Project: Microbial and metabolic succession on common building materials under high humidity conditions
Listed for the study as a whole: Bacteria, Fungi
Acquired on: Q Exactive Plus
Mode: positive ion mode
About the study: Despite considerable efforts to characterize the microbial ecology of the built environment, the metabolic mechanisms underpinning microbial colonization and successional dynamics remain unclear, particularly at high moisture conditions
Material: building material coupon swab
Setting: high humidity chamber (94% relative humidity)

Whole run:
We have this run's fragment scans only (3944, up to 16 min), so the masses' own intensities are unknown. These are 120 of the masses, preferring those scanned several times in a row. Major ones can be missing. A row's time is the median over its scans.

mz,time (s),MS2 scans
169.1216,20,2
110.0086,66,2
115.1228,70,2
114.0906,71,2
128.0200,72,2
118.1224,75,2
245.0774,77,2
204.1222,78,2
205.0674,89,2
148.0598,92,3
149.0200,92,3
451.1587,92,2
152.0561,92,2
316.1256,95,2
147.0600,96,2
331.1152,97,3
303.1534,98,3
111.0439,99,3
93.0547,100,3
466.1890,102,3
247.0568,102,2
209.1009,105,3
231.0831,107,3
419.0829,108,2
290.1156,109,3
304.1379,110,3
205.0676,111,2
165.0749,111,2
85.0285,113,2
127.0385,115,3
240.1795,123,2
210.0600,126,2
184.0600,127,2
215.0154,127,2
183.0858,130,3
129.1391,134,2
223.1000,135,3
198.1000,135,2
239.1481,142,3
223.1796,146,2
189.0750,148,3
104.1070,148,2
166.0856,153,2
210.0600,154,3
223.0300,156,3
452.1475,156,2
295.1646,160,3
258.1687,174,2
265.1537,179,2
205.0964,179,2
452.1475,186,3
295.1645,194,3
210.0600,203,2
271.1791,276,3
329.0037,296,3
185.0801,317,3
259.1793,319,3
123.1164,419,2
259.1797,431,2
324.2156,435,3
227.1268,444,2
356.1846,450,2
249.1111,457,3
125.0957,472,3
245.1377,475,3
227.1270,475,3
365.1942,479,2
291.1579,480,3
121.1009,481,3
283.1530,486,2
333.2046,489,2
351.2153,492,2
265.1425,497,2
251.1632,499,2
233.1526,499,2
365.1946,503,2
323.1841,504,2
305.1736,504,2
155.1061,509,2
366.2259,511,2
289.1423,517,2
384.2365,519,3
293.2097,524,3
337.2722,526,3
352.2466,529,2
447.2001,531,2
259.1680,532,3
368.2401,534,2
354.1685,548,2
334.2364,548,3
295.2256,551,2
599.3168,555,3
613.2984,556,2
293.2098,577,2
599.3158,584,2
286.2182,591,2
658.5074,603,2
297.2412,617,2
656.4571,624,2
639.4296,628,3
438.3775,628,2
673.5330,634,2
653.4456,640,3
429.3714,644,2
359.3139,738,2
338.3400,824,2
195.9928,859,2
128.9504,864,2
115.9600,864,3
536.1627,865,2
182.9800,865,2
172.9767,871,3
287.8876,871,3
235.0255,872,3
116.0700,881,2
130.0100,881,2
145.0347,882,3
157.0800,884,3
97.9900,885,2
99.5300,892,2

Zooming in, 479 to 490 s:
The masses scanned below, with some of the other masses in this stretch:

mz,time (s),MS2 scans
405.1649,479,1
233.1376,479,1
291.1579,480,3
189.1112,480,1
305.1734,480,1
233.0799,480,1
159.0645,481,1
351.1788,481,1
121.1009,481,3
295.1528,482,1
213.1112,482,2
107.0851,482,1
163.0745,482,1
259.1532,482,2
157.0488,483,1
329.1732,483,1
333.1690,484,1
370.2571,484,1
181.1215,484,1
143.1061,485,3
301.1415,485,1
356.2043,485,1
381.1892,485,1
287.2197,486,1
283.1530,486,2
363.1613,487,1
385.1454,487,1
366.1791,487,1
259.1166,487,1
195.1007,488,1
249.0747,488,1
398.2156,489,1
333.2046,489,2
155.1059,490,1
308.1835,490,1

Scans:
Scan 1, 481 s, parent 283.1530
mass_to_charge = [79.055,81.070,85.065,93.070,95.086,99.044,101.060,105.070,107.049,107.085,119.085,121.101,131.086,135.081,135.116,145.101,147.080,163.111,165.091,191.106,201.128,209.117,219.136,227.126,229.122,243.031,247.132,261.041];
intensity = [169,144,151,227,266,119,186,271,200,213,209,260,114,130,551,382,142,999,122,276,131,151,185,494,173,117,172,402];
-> Tentative composition C15H23O5+.
Assigned peaks:
- m/z 79.055 C6H7+
- m/z 81.070 C6H9+
- m/z 85.065 C5H9O+
- m/z 93.070 C7H9+
- m/z 95.086 C7H11+
- m/z 99.044 C5H7O2+
- m/z 101.060 C5H9O2+
- m/z 105.070 C8H9+
- m/z 107.049 C7H7O+
- m/z 107.085 C8H11+
- m/z 119.085 C9H11+
- m/z 121.101 C9H13+
- m/z 131.086 C10H11+
- m/z 135.081 C9H11O+
- m/z 135.116 C10H15+
- m/z 145.101 C11H13+
- m/z 147.080 C10H11O+
- m/z 163.111 C11H15O+
- m/z 165.091 C10H13O2+
- m/z 191.106 C12H15O2+
- m/z 201.128 C14H17O+
- m/z 209.117 C12H17O3+
- m/z 227.126 C12H19O4+
- m/z 229.122 C15H17O2+
- m/z 247.132 C15H19O3+

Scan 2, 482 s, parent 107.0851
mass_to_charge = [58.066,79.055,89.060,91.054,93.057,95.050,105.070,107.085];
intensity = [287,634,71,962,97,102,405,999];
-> Composition C8H11+; not identified further.
Assigned peaks:
- m/z 79.055 C6H7+
- m/z 91.054 C7H7+
- m/z 107.085 precursor
Candidates for C8H12O [M+H-H2O]+, with the chance of each:
- 2,5-dimethylcyclohexa-2,4-dien-1-ol, CC1=CC=C(C)C(O)C1 (0.07)
- 1,5-dimethylcyclohexa-2,4-dien-1-ol, CC1=CC=CC(C)(O)C1 (0.06)
- 1,4-dimethylcyclohexa-2,4-dien-1-ol, CC1=CCC(C)(O)C=C1 (0.05)
- other (0.82)

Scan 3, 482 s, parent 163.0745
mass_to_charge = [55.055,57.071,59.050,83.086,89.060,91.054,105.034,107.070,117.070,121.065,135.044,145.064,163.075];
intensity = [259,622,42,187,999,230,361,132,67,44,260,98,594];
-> Composition C10H11O2+; not identified further.

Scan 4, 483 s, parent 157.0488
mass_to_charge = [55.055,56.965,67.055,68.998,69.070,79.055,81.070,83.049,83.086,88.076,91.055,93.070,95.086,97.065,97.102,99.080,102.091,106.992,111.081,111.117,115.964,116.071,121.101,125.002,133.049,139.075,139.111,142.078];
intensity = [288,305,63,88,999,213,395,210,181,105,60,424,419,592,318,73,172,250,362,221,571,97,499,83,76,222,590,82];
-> Tentative composition C7H9O4+. Much of the strong signal is not assigned to this ion.

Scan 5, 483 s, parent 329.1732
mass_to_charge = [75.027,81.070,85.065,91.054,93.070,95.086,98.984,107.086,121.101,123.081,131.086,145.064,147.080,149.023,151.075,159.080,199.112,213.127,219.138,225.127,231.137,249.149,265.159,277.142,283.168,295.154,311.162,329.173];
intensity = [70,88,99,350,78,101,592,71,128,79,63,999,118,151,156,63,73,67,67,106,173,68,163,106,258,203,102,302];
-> Composition C20H25O4+; not identified further.
Assigned peaks:
- m/z 81.070 C6H9+
- m/z 85.065 C5H9O+
- m/z 91.054 C7H7+
- m/z 93.070 C7H9+
- m/z 95.086 C7H11+
- m/z 107.086 C8H11+
- m/z 121.101 C9H13+
- m/z 123.081 C8H11O+
- m/z 131.086 C10H11+
- m/z 145.064 C10H9O+
- m/z 147.080 C10H11O+
- m/z 149.023 C8H5O3+
- m/z 151.075 C9H11O2+
- m/z 159.080 C11H11O+
- m/z 199.112 C14H15O+
- m/z 213.127 C15H17O+
- m/z 219.138 C14H19O2+
- m/z 225.127 C16H17O+
- m/z 231.137 C15H19O2+
- m/z 249.149 C15H21O3+
- m/z 265.159 C19H21O+
- m/z 277.142 C16H21O4+
- m/z 283.168 C19H23O2+
- m/z 311.162 C20H23O3+
- m/z 329.173 precursor

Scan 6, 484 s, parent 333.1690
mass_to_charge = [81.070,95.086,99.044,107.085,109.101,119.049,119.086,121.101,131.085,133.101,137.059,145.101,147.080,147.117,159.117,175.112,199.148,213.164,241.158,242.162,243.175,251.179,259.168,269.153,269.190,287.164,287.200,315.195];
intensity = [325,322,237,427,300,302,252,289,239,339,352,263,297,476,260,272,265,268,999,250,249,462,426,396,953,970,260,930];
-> Composition C19H25O5+; not identified further.
Assigned peaks:
- m/z 81.070 C6H9+
- m/z 95.086 C7H11+
- m/z 99.044 C5H7O2+
- m/z 107.085 C8H11+
- m/z 109.101 C8H13+
- m/z 119.049 C8H7O+
- m/z 119.086 C9H11+
- m/z 121.101 C9H13+
- m/z 131.085 C10H11+
- m/z 133.101 C10H13+
- m/z 137.059 C8H9O2+
- m/z 145.101 C11H13+
- m/z 147.080 C10H11O+
- m/z 147.117 C11H15+
- m/z 159.117 C12H15+
- m/z 175.112 C12H15O+
- m/z 199.148 C15H19+
- m/z 213.164 C16H21+
- m/z 241.158 C17H21O+
- m/z 243.175 C17H23O+
- m/z 259.168 C17H23O2+
- m/z 269.153 C18H21O2+
- m/z 287.164 C18H23O3+

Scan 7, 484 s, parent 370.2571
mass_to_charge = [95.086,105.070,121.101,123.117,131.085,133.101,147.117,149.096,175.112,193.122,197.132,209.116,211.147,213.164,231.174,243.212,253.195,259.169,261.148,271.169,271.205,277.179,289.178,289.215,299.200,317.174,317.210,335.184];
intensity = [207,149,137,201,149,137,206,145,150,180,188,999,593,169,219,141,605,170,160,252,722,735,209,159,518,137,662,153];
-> Ion C20H36NO5+, likely [M+NH4]+ of C20H32O5; structure open.
Assigned peaks:
- m/z 95.086 C7H11+
- m/z 105.070 C8H9+
- m/z 121.101 C9H13+
- m/z 123.117 C9H15+
- m/z 131.085 C10H11+
- m/z 133.101 C10H13+
- m/z 147.117 C11H15+
- m/z 149.096 C10H13O+
- m/z 175.112 C12H15O+
- m/z 193.122 C12H17O2+
- m/z 197.132 C15H17+
- m/z 209.116 C12H17O3+
- m/z 243.212 C18H27+
- m/z 253.195 C19H25+
- m/z 259.169 C17H23O2+
- m/z 271.169 C18H23O2+
- m/z 271.205 C19H27O+
- m/z 277.179 C17H25O3+
- m/z 289.215 C19H29O2+
- m/z 299.200 C20H27O2+
- m/z 317.210 C20H29O3+

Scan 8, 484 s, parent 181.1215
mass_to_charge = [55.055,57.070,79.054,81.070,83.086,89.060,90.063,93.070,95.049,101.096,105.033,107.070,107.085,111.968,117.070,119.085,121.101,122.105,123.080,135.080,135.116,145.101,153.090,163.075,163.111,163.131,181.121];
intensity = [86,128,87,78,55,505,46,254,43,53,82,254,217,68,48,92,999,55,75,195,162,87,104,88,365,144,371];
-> Composition C11H17O2+; not identified further.
Assigned peaks:
- m/z 55.055 C4H7+
- m/z 57.070 C4H9+
- m/z 79.054 C6H7+
- m/z 81.070 C6H9+
- m/z 83.086 C6H11+
- m/z 93.070 C7H9+
- m/z 95.049 C6H7O+
- m/z 101.096 C6H13O+
- m/z 107.085 C8H11+
- m/z 117.070 C9H9+
- m/z 119.085 C9H11+
- m/z 121.101 C9H13+
- m/z 123.080 C8H11O+
- m/z 135.080 C9H11O+
- m/z 135.116 C10H15+
- m/z 145.101 C11H13+
- m/z 153.090 C9H13O2+
- m/z 163.111 C11H15O+
- m/z 181.121 precursor

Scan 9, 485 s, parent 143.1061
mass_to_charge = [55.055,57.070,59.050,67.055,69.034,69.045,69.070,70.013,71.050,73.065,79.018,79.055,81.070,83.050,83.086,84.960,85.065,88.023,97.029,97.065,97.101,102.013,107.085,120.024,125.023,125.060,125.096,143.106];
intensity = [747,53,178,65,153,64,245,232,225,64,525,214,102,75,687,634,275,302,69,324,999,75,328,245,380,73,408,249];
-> Ion C8H15O2+, likely [M+H]+ of C8H14O2; structure open.
Assigned peaks:
- m/z 55.055 C4H7+
- m/z 57.070 C4H9+
- m/z 59.050 C3H7O+
- m/z 67.055 C5H7+
- m/z 69.034 C4H5O+
- m/z 69.070 C5H9+
- m/z 71.050 C4H7O+
- m/z 73.065 C4H9O+
- m/z 79.055 C6H7+
- m/z 81.070 C6H9+
- m/z 83.050 C5H7O+
- m/z 83.086 C6H11+
- m/z 85.065 C5H9O+
- m/z 97.065 C6H9O+
- m/z 97.101 C7H13+
- m/z 107.085 C8H11+
- m/z 125.096 C8H13O+
- m/z 143.106 precursor

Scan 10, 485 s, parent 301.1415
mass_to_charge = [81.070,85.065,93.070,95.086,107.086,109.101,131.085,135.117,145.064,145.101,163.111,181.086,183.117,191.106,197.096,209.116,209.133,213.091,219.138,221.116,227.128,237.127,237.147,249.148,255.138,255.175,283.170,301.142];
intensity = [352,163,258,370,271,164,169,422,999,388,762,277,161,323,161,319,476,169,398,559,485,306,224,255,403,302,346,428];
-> Tentative composition C18H21O4+. This scan alone may not settle the call.
Assigned peaks:
- m/z 81.070 C6H9+
- m/z 85.065 C5H9O+
- m/z 93.070 C7H9+
- m/z 95.086 C7H11+
- m/z 107.086 C8H11+
- m/z 109.101 C8H13+
- m/z 131.085 C10H11+
- m/z 135.117 C10H15+
- m/z 145.064 C10H9O+
- m/z 145.101 C11H13+
- m/z 163.111 C11H15O+
- m/z 181.086 C10H13O3+
- m/z 183.117 C14H15+
- m/z 191.106 C12H15O2+
- m/z 197.096 C14H13O+
- m/z 209.116 C12H17O3+
- m/z 209.133 C16H17+
- m/z 213.091 C14H13O2+
- m/z 219.138 C14H19O2+
- m/z 221.116 C13H17O3+
- m/z 237.127 C17H17O+
- m/z 255.138 C17H19O2+
- m/z 301.142 precursor

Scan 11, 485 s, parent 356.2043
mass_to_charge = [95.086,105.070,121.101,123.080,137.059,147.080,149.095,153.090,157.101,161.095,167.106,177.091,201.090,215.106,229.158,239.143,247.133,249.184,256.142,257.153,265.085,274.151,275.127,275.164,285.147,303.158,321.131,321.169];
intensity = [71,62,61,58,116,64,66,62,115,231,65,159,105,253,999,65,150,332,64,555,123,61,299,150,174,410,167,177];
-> Likely calcium adduct ion: CaC12H34N3O6+.

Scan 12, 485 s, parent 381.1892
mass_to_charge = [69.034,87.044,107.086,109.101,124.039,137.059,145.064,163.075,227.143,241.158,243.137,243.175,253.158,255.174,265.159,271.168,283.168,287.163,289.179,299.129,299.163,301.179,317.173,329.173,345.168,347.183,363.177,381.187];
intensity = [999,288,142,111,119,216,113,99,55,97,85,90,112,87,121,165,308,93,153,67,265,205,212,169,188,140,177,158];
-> Ion C20H29O7+, likely [M+H]+ of C20H28O7; structure open.
Assigned peaks:
- m/z 69.034 C4H5O+
- m/z 87.044 C4H7O2+
- m/z 107.086 C8H11+
- m/z 109.101 C8H13+
- m/z 137.059 C8H9O2+
- m/z 145.064 C10H9O+
- m/z 163.075 C10H11O2+
- m/z 227.143 C16H19O+
- m/z 241.158 C17H21O+
- m/z 243.137 C16H19O2+
- m/z 243.175 C17H23O+
- m/z 253.158 C18H21O+
- m/z 255.174 C18H23O+
- m/z 265.159 C19H21O+
- m/z 271.168 C18H23O2+
- m/z 283.168 C19H23O2+
- m/z 287.163 C18H23O3+
- m/z 289.179 C18H25O3+
- m/z 299.163 C19H23O3+
- m/z 301.179 C19H25O3+
- m/z 317.173 C19H25O4+
- m/z 345.168 C20H25O5+
- m/z 381.187 precursor

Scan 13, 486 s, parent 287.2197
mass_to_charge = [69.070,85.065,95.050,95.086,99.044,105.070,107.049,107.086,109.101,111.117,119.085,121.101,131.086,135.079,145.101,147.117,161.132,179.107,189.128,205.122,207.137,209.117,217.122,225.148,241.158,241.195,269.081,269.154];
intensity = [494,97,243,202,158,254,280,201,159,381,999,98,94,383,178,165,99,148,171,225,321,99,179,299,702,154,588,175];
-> Ion C16H31O4+, likely [M+H]+ of C16H30O4; structure open.
Assigned peaks:
- m/z 69.070 C5H9+
- m/z 85.065 C5H9O+
- m/z 95.050 C6H7O+
- m/z 95.086 C7H11+
- m/z 99.044 C5H7O2+
- m/z 105.070 C8H9+
- m/z 107.049 C7H7O+
- m/z 107.086 C8H11+
- m/z 109.101 C8H13+
- m/z 111.117 C8H15+
- m/z 119.085 C9H11+
- m/z 121.101 C9H13+
- m/z 131.086 C10H11+
- m/z 135.079 C9H11O+
- m/z 145.101 C11H13+
- m/z 147.117 C11H15+
- m/z 189.128 C13H17O+
- m/z 207.137 C13H19O2+
- m/z 225.148 C13H21O3+

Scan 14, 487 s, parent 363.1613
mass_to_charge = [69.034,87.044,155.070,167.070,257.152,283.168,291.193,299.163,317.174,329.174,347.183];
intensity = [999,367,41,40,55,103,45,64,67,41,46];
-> Ion C16H27O9+, likely [M+H]+ of C16H26O9; structure open.
Assigned peaks:
- m/z 69.034 C4H5O+
- m/z 87.044 C4H7O2+
- m/z 155.070 C8H11O3+
- m/z 167.070 C9H11O3+
Candidates for C16H26O9 [M+H]+, with the chance of each:
- CC(O)CC(=O)OC(C)CC(=O)OC(C)CC(=O)OC(C)CC(=O)O (0.49)
- other (0.51)

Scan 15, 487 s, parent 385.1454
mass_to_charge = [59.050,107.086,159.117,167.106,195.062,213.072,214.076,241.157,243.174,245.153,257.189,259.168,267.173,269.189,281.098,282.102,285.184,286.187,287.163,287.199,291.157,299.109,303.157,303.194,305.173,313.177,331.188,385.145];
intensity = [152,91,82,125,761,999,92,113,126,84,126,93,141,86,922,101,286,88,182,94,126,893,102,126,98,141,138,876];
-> Tentative composition C16H26NaO9+.
Assigned peaks:
- m/z 59.050 C3H7O+
- m/z 107.086 C8H11+
- m/z 159.117 C12H15+
- m/z 167.106 C10H15O2+
- m/z 195.062 C8H12NaO4+
- m/z 213.072 C8H14NaO5+
- m/z 281.098 C12H18NaO6+
- m/z 299.109 C12H20NaO7+
- m/z 385.145 precursor

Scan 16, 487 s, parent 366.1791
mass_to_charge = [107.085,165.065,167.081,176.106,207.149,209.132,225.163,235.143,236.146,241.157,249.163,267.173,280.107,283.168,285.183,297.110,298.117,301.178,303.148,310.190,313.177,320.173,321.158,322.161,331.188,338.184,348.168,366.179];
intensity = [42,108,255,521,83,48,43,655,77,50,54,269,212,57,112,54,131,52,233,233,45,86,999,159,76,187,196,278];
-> C21H23N3O3, [M+H]+: Brevianamide A or an isomer (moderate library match). CC1(C)C2CC34CCCN3C(=O)C2(CC12Nc1ccccc1C2=O)NC4=O.
Assigned peaks:
- m/z 165.065 C8H9N2O2+
- m/z 167.081 C8H11N2O2+
- m/z 176.106 C11H14NO+
- m/z 207.149 C12H19N2O+
- m/z 235.143 C13H19N2O2+
- m/z 280.107 C16H14N3O2+
- m/z 298.117 C16H16N3O3+
- m/z 303.148 C20H19N2O+
- m/z 310.190 C19H24N3O+
- m/z 320.173 C20H22N3O+
- m/z 321.158 C20H21N2O2+
- m/z 338.184 C20H24N3O2+
- m/z 366.179 precursor

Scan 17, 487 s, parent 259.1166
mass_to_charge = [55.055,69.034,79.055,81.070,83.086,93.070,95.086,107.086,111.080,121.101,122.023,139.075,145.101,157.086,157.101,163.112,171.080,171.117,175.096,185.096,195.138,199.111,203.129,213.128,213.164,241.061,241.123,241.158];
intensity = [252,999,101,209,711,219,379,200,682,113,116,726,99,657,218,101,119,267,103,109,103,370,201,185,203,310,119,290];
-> Tentative composition C12H19O6+.
Assigned peaks:
- m/z 55.055 C4H7+
- m/z 69.034 C4H5O+
- m/z 79.055 C6H7+
- m/z 81.070 C6H9+
- m/z 83.086 C6H11+
- m/z 93.070 C7H9+
- m/z 95.086 C7H11+
- m/z 107.086 C8H11+
- m/z 111.080 C7H11O+
- m/z 121.101 C9H13+
- m/z 139.075 C8H11O2+
- m/z 145.101 C11H13+
- m/z 157.086 C8H13O3+
- m/z 163.112 C11H15O+
- m/z 175.096 C8H15O4+

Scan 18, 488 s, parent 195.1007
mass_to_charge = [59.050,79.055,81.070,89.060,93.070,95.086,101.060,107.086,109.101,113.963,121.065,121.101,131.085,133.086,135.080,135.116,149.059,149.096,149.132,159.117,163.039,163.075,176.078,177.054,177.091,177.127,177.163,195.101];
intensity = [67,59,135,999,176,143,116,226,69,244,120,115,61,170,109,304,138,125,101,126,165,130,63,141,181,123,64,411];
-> Composition C11H15O3+; not identified further.
Assigned peaks:
- m/z 59.050 C3H7O+
- m/z 79.055 C6H7+
- m/z 81.070 C6H9+
- m/z 93.070 C7H9+
- m/z 95.086 C7H11+
- m/z 101.060 C5H9O2+
- m/z 107.086 C8H11+
- m/z 109.101 C8H13+
- m/z 121.065 C8H9O+
- m/z 121.101 C9H13+
- m/z 131.085 C10H11+
- m/z 135.080 C9H11O+
- m/z 149.059 C9H9O2+
- m/z 149.096 C10H13O+
- m/z 163.075 C10H11O2+
- m/z 177.091 C11H13O2+
- m/z 195.101 precursor

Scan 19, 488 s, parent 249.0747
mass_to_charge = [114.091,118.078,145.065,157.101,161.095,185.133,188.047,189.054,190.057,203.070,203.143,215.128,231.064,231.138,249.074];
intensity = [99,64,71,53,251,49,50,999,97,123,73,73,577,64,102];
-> Composition C13H13O5+; not identified further.
Assigned peaks:
- m/z 145.065 C10H9O+
- m/z 161.095 C11H13O+
- m/z 189.054 C11H9O3+
- m/z 203.070 C12H11O3+
- m/z 231.064 C13H11O4+
- m/z 249.074 precursor

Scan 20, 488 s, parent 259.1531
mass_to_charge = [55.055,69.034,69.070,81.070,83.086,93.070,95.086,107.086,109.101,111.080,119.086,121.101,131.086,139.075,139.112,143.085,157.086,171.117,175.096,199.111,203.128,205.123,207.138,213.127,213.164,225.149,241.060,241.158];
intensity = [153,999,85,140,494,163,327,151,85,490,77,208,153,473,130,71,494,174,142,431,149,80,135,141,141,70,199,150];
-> Tentative composition C13H23O5+.
Assigned peaks:
- m/z 55.055 C4H7+
- m/z 69.034 C4H5O+
- m/z 69.070 C5H9+
- m/z 81.070 C6H9+
- m/z 83.086 C6H11+
- m/z 93.070 C7H9+
- m/z 95.086 C7H11+
- m/z 107.086 C8H11+
- m/z 109.101 C8H13+
- m/z 111.080 C7H11O+
- m/z 119.086 C9H11+
- m/z 121.101 C9H13+
- m/z 131.086 C10H11+
- m/z 139.075 C8H11O2+
- m/z 139.112 C9H15O+
- m/z 143.085 C11H11+
- m/z 157.086 C8H13O3+
- m/z 175.096 C8H15O4+
- m/z 203.128 C10H19O4+
- m/z 205.123 C13H17O2+

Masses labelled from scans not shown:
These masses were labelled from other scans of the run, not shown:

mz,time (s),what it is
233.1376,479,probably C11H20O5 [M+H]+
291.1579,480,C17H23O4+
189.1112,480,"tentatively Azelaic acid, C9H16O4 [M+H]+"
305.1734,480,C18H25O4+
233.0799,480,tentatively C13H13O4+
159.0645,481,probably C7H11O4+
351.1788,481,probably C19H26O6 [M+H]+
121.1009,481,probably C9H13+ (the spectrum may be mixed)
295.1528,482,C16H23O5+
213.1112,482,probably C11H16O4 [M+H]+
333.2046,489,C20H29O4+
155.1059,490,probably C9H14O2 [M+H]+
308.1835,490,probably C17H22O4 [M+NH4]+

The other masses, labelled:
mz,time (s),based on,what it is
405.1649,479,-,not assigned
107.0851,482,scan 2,C8H11+
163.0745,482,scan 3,probably C10H11O2+
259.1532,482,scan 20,tentatively C13H23O5+
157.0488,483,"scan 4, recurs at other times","tentatively C7H9O4+ (the spectrum may be mixed) (perhaps background, or a peak's tail)"
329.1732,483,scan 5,C20H25O4+
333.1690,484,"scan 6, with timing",probably [M+H-H2O]+ of the molecule that gives 351.1788 (C19H26O6)
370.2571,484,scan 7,probably C20H32O5 [M+NH4]+
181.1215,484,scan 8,C11H17O2+
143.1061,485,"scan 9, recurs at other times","probably C8H14O2 [M+H]+ (perhaps background, or a peak's tail)"
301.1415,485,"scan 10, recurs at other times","tentatively C18H21O4+ (perhaps background, or a peak's tail)"
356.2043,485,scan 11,probably a calcium adduct ion
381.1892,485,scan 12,probably C20H28O7 [M+H]+
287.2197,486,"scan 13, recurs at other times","probably C16H30O4 [M+H]+ (perhaps background, or a peak's tail)"
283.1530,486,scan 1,tentatively C15H23O5+
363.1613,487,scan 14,probably C16H26O9 [M+H]+
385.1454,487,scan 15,tentatively C16H26NaO9+
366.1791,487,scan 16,"tentatively Brevianamide A or an isomer, C21H23N3O3 [M+H]+"
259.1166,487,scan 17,tentatively C12H19O6+
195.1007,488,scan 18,C11H15O3+
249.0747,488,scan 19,C13H13O5+
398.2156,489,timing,probably [M+NH4]+ of the molecule that gives 381.1892 (C20H28O7)

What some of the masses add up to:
- At 481 s, 2 masses probably come from one molecule, C19H26O6: 351.1788 [M+H]+ and 333.1690 [M+H-H2O]+.
- At 485 s, 2 masses probably come from one molecule, C20H28O7: 381.1892 [M+H]+ and 398.2156 [M+NH4]+.